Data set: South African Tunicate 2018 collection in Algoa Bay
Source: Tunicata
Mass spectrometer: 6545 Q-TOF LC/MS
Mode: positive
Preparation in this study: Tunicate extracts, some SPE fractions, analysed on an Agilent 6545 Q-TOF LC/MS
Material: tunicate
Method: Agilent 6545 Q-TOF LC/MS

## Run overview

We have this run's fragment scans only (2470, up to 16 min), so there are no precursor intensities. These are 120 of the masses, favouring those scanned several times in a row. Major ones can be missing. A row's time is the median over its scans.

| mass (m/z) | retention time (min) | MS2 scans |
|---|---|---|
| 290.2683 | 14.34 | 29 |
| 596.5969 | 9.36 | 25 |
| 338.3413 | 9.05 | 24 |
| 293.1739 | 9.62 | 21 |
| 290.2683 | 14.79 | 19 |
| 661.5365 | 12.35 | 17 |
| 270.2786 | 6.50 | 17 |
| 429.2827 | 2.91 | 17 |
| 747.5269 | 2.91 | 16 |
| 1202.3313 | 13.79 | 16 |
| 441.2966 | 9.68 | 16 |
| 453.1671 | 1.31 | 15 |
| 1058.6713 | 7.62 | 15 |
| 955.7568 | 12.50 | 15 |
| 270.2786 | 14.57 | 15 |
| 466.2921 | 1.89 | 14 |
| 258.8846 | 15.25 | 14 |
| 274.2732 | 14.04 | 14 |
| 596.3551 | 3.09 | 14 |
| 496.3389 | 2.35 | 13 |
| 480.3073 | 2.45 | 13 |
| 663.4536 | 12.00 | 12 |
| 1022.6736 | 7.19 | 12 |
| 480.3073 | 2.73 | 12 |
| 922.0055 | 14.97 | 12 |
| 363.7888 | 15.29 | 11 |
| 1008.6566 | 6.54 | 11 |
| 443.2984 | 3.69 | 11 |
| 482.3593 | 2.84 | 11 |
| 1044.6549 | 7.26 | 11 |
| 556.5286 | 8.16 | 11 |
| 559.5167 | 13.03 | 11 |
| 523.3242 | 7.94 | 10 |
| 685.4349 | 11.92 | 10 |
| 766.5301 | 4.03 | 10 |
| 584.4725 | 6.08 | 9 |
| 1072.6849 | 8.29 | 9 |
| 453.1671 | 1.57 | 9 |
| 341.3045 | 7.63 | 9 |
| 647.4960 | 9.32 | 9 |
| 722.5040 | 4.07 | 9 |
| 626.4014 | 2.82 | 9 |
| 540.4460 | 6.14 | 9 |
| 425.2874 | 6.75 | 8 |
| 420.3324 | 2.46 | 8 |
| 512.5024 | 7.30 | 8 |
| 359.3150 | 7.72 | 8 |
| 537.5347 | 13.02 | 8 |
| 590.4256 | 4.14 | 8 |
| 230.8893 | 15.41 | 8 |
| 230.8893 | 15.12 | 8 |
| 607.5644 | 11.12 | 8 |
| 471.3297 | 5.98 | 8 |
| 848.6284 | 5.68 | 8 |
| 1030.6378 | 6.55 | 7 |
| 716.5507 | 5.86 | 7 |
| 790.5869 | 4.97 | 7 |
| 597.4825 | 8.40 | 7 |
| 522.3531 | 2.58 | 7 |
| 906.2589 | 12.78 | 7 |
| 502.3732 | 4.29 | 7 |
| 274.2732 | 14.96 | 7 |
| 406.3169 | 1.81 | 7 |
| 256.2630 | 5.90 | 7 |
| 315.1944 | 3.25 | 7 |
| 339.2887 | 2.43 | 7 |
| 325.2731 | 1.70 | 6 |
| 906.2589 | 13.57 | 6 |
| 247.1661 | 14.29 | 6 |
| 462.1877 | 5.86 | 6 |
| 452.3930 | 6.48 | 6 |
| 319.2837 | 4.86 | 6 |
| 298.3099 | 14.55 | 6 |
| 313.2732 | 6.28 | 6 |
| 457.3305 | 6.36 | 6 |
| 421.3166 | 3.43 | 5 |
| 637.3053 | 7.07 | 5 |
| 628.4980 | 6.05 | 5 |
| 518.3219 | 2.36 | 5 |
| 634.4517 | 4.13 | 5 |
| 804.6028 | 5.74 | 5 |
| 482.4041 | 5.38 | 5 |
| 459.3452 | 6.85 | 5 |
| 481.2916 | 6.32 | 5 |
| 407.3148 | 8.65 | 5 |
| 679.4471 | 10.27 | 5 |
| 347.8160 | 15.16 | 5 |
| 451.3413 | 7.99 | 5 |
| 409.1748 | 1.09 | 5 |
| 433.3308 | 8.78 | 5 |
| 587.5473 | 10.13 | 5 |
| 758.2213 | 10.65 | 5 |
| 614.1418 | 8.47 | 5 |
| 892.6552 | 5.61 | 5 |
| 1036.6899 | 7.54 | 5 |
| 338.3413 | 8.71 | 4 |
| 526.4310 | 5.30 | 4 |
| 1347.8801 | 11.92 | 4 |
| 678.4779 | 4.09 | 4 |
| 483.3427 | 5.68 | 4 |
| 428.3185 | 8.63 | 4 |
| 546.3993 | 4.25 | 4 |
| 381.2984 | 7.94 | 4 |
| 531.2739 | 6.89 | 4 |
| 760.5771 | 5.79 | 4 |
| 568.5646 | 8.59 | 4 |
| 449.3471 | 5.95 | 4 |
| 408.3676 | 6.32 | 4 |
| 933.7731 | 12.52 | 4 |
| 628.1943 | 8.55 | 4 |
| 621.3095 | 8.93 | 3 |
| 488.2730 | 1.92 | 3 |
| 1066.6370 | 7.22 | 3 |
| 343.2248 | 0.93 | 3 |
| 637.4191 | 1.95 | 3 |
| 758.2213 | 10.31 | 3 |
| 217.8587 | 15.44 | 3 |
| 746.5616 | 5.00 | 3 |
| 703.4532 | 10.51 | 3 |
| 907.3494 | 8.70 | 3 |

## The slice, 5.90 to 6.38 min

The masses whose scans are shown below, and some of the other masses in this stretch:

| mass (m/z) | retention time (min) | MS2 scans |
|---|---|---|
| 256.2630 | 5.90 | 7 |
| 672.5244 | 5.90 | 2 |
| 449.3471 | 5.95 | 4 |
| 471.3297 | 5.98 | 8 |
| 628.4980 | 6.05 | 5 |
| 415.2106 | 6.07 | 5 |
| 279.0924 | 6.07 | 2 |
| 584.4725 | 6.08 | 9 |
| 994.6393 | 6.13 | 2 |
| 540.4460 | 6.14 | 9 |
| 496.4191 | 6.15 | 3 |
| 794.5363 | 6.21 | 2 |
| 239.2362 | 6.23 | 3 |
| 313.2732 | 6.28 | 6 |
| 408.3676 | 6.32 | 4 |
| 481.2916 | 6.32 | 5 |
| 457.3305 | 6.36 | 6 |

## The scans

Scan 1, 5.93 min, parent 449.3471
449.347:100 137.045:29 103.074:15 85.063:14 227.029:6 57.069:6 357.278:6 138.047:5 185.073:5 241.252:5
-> Fragments with one fitting formula: 57.069 C4H9+.

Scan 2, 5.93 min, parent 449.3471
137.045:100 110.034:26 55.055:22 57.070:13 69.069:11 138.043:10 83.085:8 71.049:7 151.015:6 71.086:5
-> Fragments with one fitting formula: 83.085 C6H11+, 57.070 C4H9+, 55.055 C4H7+.

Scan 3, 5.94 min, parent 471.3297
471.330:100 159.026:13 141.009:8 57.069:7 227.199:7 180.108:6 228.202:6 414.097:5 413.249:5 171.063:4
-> Best ion formula, uncertain: C24H48NaO7+.

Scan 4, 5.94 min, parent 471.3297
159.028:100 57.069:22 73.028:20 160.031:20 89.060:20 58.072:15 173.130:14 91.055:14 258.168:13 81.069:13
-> Best ion formula, uncertain: C30H49P2+. This scan alone may not settle the call. Much of the strong signal is not assigned to this ion.

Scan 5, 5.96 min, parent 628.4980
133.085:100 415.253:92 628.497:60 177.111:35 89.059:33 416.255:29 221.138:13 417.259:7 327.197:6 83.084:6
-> Ion C32H70NO10+, likely [M+NH4]+ of C32H66O10; structure open. (p = 0.75). Class: Organooxygen compounds.
Chance of each structure for C32H66O10 [M+NH4]+:
CCCCCCCCCCCCCCOCCOCCOCCOCCOCCOCCOCCOCCOCCO: 0.28
CCCCCCCCCCCCC(C)OCCOCCOCCOCCOCCOCCOCCOCCOCCO (in silico): 0.04
something else: 0.68
Assigned peaks:
89.059 C4H9O2+
133.085 C6H13O3+
177.111 C8H17O4+
221.138 C10H21O5+
415.253 C18H39O10+
628.497 precursor

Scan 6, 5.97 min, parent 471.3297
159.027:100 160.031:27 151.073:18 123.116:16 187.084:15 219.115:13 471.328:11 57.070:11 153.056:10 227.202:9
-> Best ion formula, uncertain: C30H49P2+. This scan alone may not settle the call. Much of the strong signal is not assigned to this ion.

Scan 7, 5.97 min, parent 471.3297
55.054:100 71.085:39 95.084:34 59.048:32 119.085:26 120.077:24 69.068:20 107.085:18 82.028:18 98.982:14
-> Best ion formula, uncertain: C30H49P2+.

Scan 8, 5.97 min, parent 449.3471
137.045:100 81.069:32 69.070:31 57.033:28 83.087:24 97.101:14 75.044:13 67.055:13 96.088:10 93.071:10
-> Best ion formula, uncertain: C24H49O7+. (p = 0.58).
Chance of each structure for C24H48O7 [M+H]+:
[(2S,3R,4R,5R)-2,3,4,5,6-pentahydroxyhexyl] octadecanoate, CCCCCCCCCCCCCCCCCC(=O)OCC(O)C(O)C(O)C(O)CO: 0.04
CCCCCCCCCCCCCCCCCC(=O)OCC(O)C(O)OCC(O)CO: 0.04
2,3-dihydroxypropyl 2-(2,3-dihydroxypropoxy)octadecanoate, CCCCCCCCCCCCCCCCC(OCC(O)CO)C(=O)OCC(O)CO: 0.03
something else: 0.89
Assigned peaks:
57.033 C3H5O+
67.055 C5H7+
69.070 C5H9+
75.044 C3H7O2+
81.069 C6H9+
97.101 C7H13+
137.045 C4H9O5+

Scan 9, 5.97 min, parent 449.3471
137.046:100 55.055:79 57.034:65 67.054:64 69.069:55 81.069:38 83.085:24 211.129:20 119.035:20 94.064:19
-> Best ion formula, uncertain: C24H49O7+. (p = 0.52).
Assigned peaks:
55.055 C4H7+
57.034 C3H5O+
67.054 C5H7+
69.069 C5H9+
81.069 C6H9+
83.085 C6H11+

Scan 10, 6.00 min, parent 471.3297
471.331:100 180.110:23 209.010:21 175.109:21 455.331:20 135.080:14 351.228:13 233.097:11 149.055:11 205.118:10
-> Best ion formula, uncertain: C30H49P2+. This scan alone may not settle the call. Much of the strong signal is not assigned to this ion.

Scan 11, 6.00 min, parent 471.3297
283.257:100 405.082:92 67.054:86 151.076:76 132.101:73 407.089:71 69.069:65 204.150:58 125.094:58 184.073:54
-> Fragments with one fitting formula: 151.076 C9H11O2+, 67.054 C5H7+.

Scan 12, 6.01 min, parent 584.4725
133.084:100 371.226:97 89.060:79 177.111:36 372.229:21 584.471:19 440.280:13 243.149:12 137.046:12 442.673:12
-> Ion formula C30H66NO9+; adduct and structure open. This scan alone may not settle the call.

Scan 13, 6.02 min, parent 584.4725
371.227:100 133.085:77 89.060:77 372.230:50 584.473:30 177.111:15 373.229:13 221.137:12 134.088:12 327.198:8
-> Tentatively CCCCCCCCCCCCCCOCCOCCOCCOCCOCCOCCOCCOCCO or a related isomer (C30H62O9, [M+NH4]+). (p = 0.55). Class: Organooxygen compounds. This scan alone may not settle the call.
Assigned peaks:
89.060 C4H9O2+
133.085 C6H13O3+
371.227 C16H35O9+
584.473 precursor

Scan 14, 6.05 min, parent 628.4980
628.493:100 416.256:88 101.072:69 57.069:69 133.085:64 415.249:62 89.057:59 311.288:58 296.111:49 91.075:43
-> Fragments with one fitting formula: 101.072 C4H9N2O+, 91.075 C4H11O2+, 57.069 C4H9+.

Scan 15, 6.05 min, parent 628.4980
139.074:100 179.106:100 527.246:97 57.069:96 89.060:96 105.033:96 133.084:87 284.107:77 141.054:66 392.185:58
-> Ion formula C32H70NO10+; adduct and structure open. This scan alone may not settle the call.

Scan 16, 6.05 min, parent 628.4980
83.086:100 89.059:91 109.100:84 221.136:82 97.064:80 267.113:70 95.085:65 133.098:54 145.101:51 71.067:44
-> Ion formula C32H70NO10+; adduct and structure open. This scan alone may not settle the call.

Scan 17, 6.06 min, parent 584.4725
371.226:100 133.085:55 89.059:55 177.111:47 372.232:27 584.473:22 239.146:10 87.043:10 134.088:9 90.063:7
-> Ion C30H66NO9+, likely [M+NH4]+ of C30H62O9; structure open. (p = 0.77).
Chance of each structure for C30H62O9 [M+NH4]+:
CCCCCCCCCCCCCCOCCOCCOCCOCCOCCOCCOCCOCCO: 0.43
CCCCCCCCCCCCC(C)OCCOCCOCCOCCOCCOCCOCCOCCO (in silico): 0.05
something else: 0.52
Assigned peaks:
89.059 C4H9O2+
133.085 C6H13O3+
177.111 C8H17O4+
371.226 C16H35O9+
584.473 precursor

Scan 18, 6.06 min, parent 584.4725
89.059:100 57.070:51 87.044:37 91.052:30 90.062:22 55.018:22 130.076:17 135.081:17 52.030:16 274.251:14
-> Best ion formula, uncertain: C30H66NO9+. (p = 0.63).
Chance of each structure for C30H62O9 [M+NH4]+:
CCCCCCCCCCCCCCOCCOCCOCCOCCOCCOCCOCCOCCO: 0.37
something else: 0.63
Assigned peaks:
55.018 C3H3O+
57.070 C4H9+
87.044 C4H7O2+
89.059 C4H9O2+
135.081 C9H11O+

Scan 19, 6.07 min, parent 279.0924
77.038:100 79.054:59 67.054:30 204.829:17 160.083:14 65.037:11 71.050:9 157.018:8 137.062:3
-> Ion formula C18H16OP+; adduct and structure open. This scan alone may not settle the call.

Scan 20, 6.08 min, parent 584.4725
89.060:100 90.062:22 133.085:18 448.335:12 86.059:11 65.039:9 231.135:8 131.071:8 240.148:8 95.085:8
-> Ion C30H66NO9+, likely [M+NH4]+ of C30H62O9; structure open. (p = 0.75).
Chance of each structure for C30H62O9 [M+NH4]+:
CCCCCCCCCCCCCCOCCOCCOCCOCCOCCOCCOCCOCCO: 0.38
something else: 0.62
Assigned peaks:
65.039 C5H5+
89.060 C4H9O2+
95.085 C7H11+
131.071 C6H11O3+

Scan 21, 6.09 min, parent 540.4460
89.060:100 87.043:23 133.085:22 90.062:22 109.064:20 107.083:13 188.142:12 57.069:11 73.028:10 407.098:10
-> Best ion formula, uncertain: C28H62NO8+. (p = 0.58).
Chance of each structure for C28H58O8 [M+NH4]+:
CCCCCCCCCCCCCCOCCOCCOCCOCCOCCOCCOCCO: 0.32
something else: 0.68
Assigned peaks:
57.069 C4H9+
73.028 C3H5O2+
109.064 C7H9O+
188.142 C13H18N+

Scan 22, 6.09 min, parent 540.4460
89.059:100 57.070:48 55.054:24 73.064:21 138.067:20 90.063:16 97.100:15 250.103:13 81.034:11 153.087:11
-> Ion C28H62NO8+, likely [M+NH4]+ of C28H58O8; structure open. This scan alone may not settle the call. (p = 0.70).
Chance of each structure for C28H58O8 [M+NH4]+:
CCCCCCCCCCCCCCOCCOCCOCCOCCOCCOCCOCCO: 0.24
something else: 0.76
Assigned peaks:
55.054 C4H7+
57.070 C4H9+
81.034 C5H5O+
97.100 C7H13+
138.067 C8H10O2+•

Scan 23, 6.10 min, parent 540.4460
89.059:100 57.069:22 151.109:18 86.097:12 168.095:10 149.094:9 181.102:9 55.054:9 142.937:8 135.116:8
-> Tentatively CCCCCCCCCCCCCCOCCOCCOCCOCCOCCOCCOCCO or a related isomer (C28H58O8, [M+NH4]+). (p = 0.51).
Chance of each structure for C28H58O8 [M+NH4]+:
CCCCCCCCCCCCCCOCCOCCOCCOCCOCCOCCOCCO: 0.36
CCCCCCCCCCOCCOCCOCCOCCOCCOCCOCCOCCCC: 0.05
CCCCCCCCOCCOCCOCCOCCOCCOCCOCCOCCCCCC: 0.03
something else: 0.56
Assigned peaks:
55.054 C4H7+
57.069 C4H9+
135.116 C10H15+
181.102 C14H13+

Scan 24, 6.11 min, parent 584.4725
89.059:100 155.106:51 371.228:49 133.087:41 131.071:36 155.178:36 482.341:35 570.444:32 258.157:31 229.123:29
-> Ion C30H66NO9+, likely [M+NH4]+ of C30H62O9; structure open.

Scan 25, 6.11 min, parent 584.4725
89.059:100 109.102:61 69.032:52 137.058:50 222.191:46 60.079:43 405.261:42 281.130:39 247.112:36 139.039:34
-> Ion C30H66NO9+, likely [M+NH4]+ of C30H62O9; structure open.

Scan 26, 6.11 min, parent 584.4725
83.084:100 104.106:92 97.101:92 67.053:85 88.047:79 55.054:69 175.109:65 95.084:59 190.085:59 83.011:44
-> Ion formula C30H66NO9+; adduct and structure open. This scan alone may not settle the call. Much of the strong signal is not assigned to this ion.

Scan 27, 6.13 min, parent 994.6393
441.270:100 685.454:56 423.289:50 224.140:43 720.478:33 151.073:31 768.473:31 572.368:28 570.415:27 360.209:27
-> Best ion formula, uncertain: C50H88N7O13+. Another ion of the same compound would help confirm this. (p = 0.66).
Assigned peaks:
224.140 C11H18N3O2+

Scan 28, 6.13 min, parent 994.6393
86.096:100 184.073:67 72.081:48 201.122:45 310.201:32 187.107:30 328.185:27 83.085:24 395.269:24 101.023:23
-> Fragments with one fitting formula: 101.023 C4H5O3+, 86.096 C5H12N+, 83.085 C6H11+, 72.081 C4H10N+.

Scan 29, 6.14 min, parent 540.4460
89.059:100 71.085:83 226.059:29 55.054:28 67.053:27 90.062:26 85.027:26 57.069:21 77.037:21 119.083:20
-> Ion C28H62NO8+, likely [M+NH4]+ of C28H58O8; structure open. (p = 0.75). Class: Organooxygen compounds.
Chance of each structure for C28H58O8 [M+NH4]+:
CCCCCCCCCCCCCCOCCOCCOCCOCCOCCOCCOCCO: 0.38
CCCCCCCCCCOCCOCCOCCOCCOCCOCCOCCOCCCC: 0.03
something else: 0.59
Assigned peaks:
55.054 C4H7+
57.069 C4H9+
67.053 C5H7+
71.085 C5H11+

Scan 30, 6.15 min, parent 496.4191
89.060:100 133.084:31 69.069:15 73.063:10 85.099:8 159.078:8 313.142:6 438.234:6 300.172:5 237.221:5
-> Ion C26H58NO7+, likely [M+NH4]+ of C26H54O7; structure open. This scan alone may not settle the call. (p = 0.85).
Chance of each structure for C26H54O7 [M+NH4]+:
3,6,9,12,15,18-Hexaoxadotriacontan-1-ol, CCCCCCCCCCCCCCOCCOCCOCCOCCOCCOCCO: 0.28
CCCCCCCCCCCCC(C)OCCOCCOCCOCCOCCOCCO (in silico): 0.05
something else: 0.67
Assigned peaks:
69.069 C5H9+
237.221 C16H29O+

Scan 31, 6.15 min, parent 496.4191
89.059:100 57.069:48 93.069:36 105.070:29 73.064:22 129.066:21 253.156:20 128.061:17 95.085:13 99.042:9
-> Ion C26H58NO7+, likely [M+NH4]+ of C26H54O7; structure open. This scan alone may not settle the call. (p = 0.85).
Chance of each structure for C26H54O7 [M+NH4]+:
3,6,9,12,15,18-Hexaoxadotriacontan-1-ol, CCCCCCCCCCCCCCOCCOCCOCCOCCOCCOCCO: 0.28
CCCCCCCCCCCCC(C)OCCOCCOCCOCCOCCOCCO (in silico): 0.05
something else: 0.67
Assigned peaks:
57.069 C4H9+
73.064 C4H9O+
93.069 C7H9+
95.085 C7H11+
105.070 C8H9+

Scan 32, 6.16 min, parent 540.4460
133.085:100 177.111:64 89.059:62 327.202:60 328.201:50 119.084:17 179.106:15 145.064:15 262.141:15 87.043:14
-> Ion C28H62NO8+, likely [M+NH4]+ of C28H58O8; structure open. (p = 0.75).
Chance of each structure for C28H58O8 [M+NH4]+:
CCCCCCCCCCCCCCOCCOCCOCCOCCOCCOCCOCCO: 0.44
something else: 0.56
Assigned peaks:
87.043 C4H7O2+
145.064 C10H9O+
179.106 C11H15O2+
327.202 C14H31O8+

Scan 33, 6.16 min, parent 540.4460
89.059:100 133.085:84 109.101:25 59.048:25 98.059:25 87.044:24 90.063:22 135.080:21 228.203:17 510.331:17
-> Ion formula C28H62NO8+; adduct and structure open. (p = 0.91). Class: Organooxygen compounds. This scan alone may not settle the call.
Assigned peaks:
59.048 C3H7O+
87.044 C4H7O2+
109.101 C8H13+
135.080 C9H11O+

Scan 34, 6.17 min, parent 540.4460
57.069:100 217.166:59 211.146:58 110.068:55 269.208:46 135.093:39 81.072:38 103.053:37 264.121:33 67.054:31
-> Best ion formula, uncertain: C28H62NO8+. This scan alone may not settle the call.

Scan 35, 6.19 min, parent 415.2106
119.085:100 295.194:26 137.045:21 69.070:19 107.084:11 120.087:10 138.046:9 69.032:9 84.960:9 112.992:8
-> Ion formula C24H31O6+; adduct and structure open. This scan alone may not settle the call. (p = 0.97).
Assigned peaks:
69.070 C5H9+
119.085 C9H11+
137.045 C4H9O5+

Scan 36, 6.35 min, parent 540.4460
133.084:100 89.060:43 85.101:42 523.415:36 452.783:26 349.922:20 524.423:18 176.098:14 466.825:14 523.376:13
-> Ion C28H62NO8+, likely [M+NH4]+ of C28H58O8; structure open.

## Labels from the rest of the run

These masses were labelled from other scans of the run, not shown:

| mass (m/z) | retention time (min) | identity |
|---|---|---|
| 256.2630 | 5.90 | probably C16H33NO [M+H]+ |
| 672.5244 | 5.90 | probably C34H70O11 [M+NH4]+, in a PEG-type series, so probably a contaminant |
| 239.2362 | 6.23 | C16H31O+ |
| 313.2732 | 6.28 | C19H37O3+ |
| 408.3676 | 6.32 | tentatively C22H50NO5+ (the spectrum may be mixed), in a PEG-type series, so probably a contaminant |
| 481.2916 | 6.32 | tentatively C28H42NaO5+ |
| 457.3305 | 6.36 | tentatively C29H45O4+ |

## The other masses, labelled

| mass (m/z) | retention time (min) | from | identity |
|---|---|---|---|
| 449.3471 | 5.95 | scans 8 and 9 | tentatively C24H49O7+ |
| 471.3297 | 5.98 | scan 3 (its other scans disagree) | tentatively C24H48NaO7+ |
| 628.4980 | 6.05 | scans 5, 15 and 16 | probably C32H66O10 [M+NH4]+, in a PEG-type series, so probably a contaminant |
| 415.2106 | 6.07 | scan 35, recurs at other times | probably C24H31O6+ (perhaps background, or a peak's tail) |
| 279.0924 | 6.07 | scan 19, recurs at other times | probably C18H16OP+ (perhaps background, or a peak's tail) |
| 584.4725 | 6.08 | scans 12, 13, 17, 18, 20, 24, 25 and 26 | tentatively CCCCCCCCCCCCCCOCCOCCOCCOCCOCCOCCOCCOCCO or an isomer, C30H62O9 [M+NH4]+, usually a lab contaminant |
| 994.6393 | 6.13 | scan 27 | tentatively C50H88N7O13+ |
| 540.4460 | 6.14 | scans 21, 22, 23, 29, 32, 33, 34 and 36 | tentatively CCCCCCCCCCCCCCOCCOCCOCCOCCOCCOCCOCCO or an isomer, C28H58O8 [M+NH4]+, usually a lab contaminant |
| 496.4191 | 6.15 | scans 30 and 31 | probably C26H54O7 [M+NH4]+, in a PEG-type series, so probably a contaminant |
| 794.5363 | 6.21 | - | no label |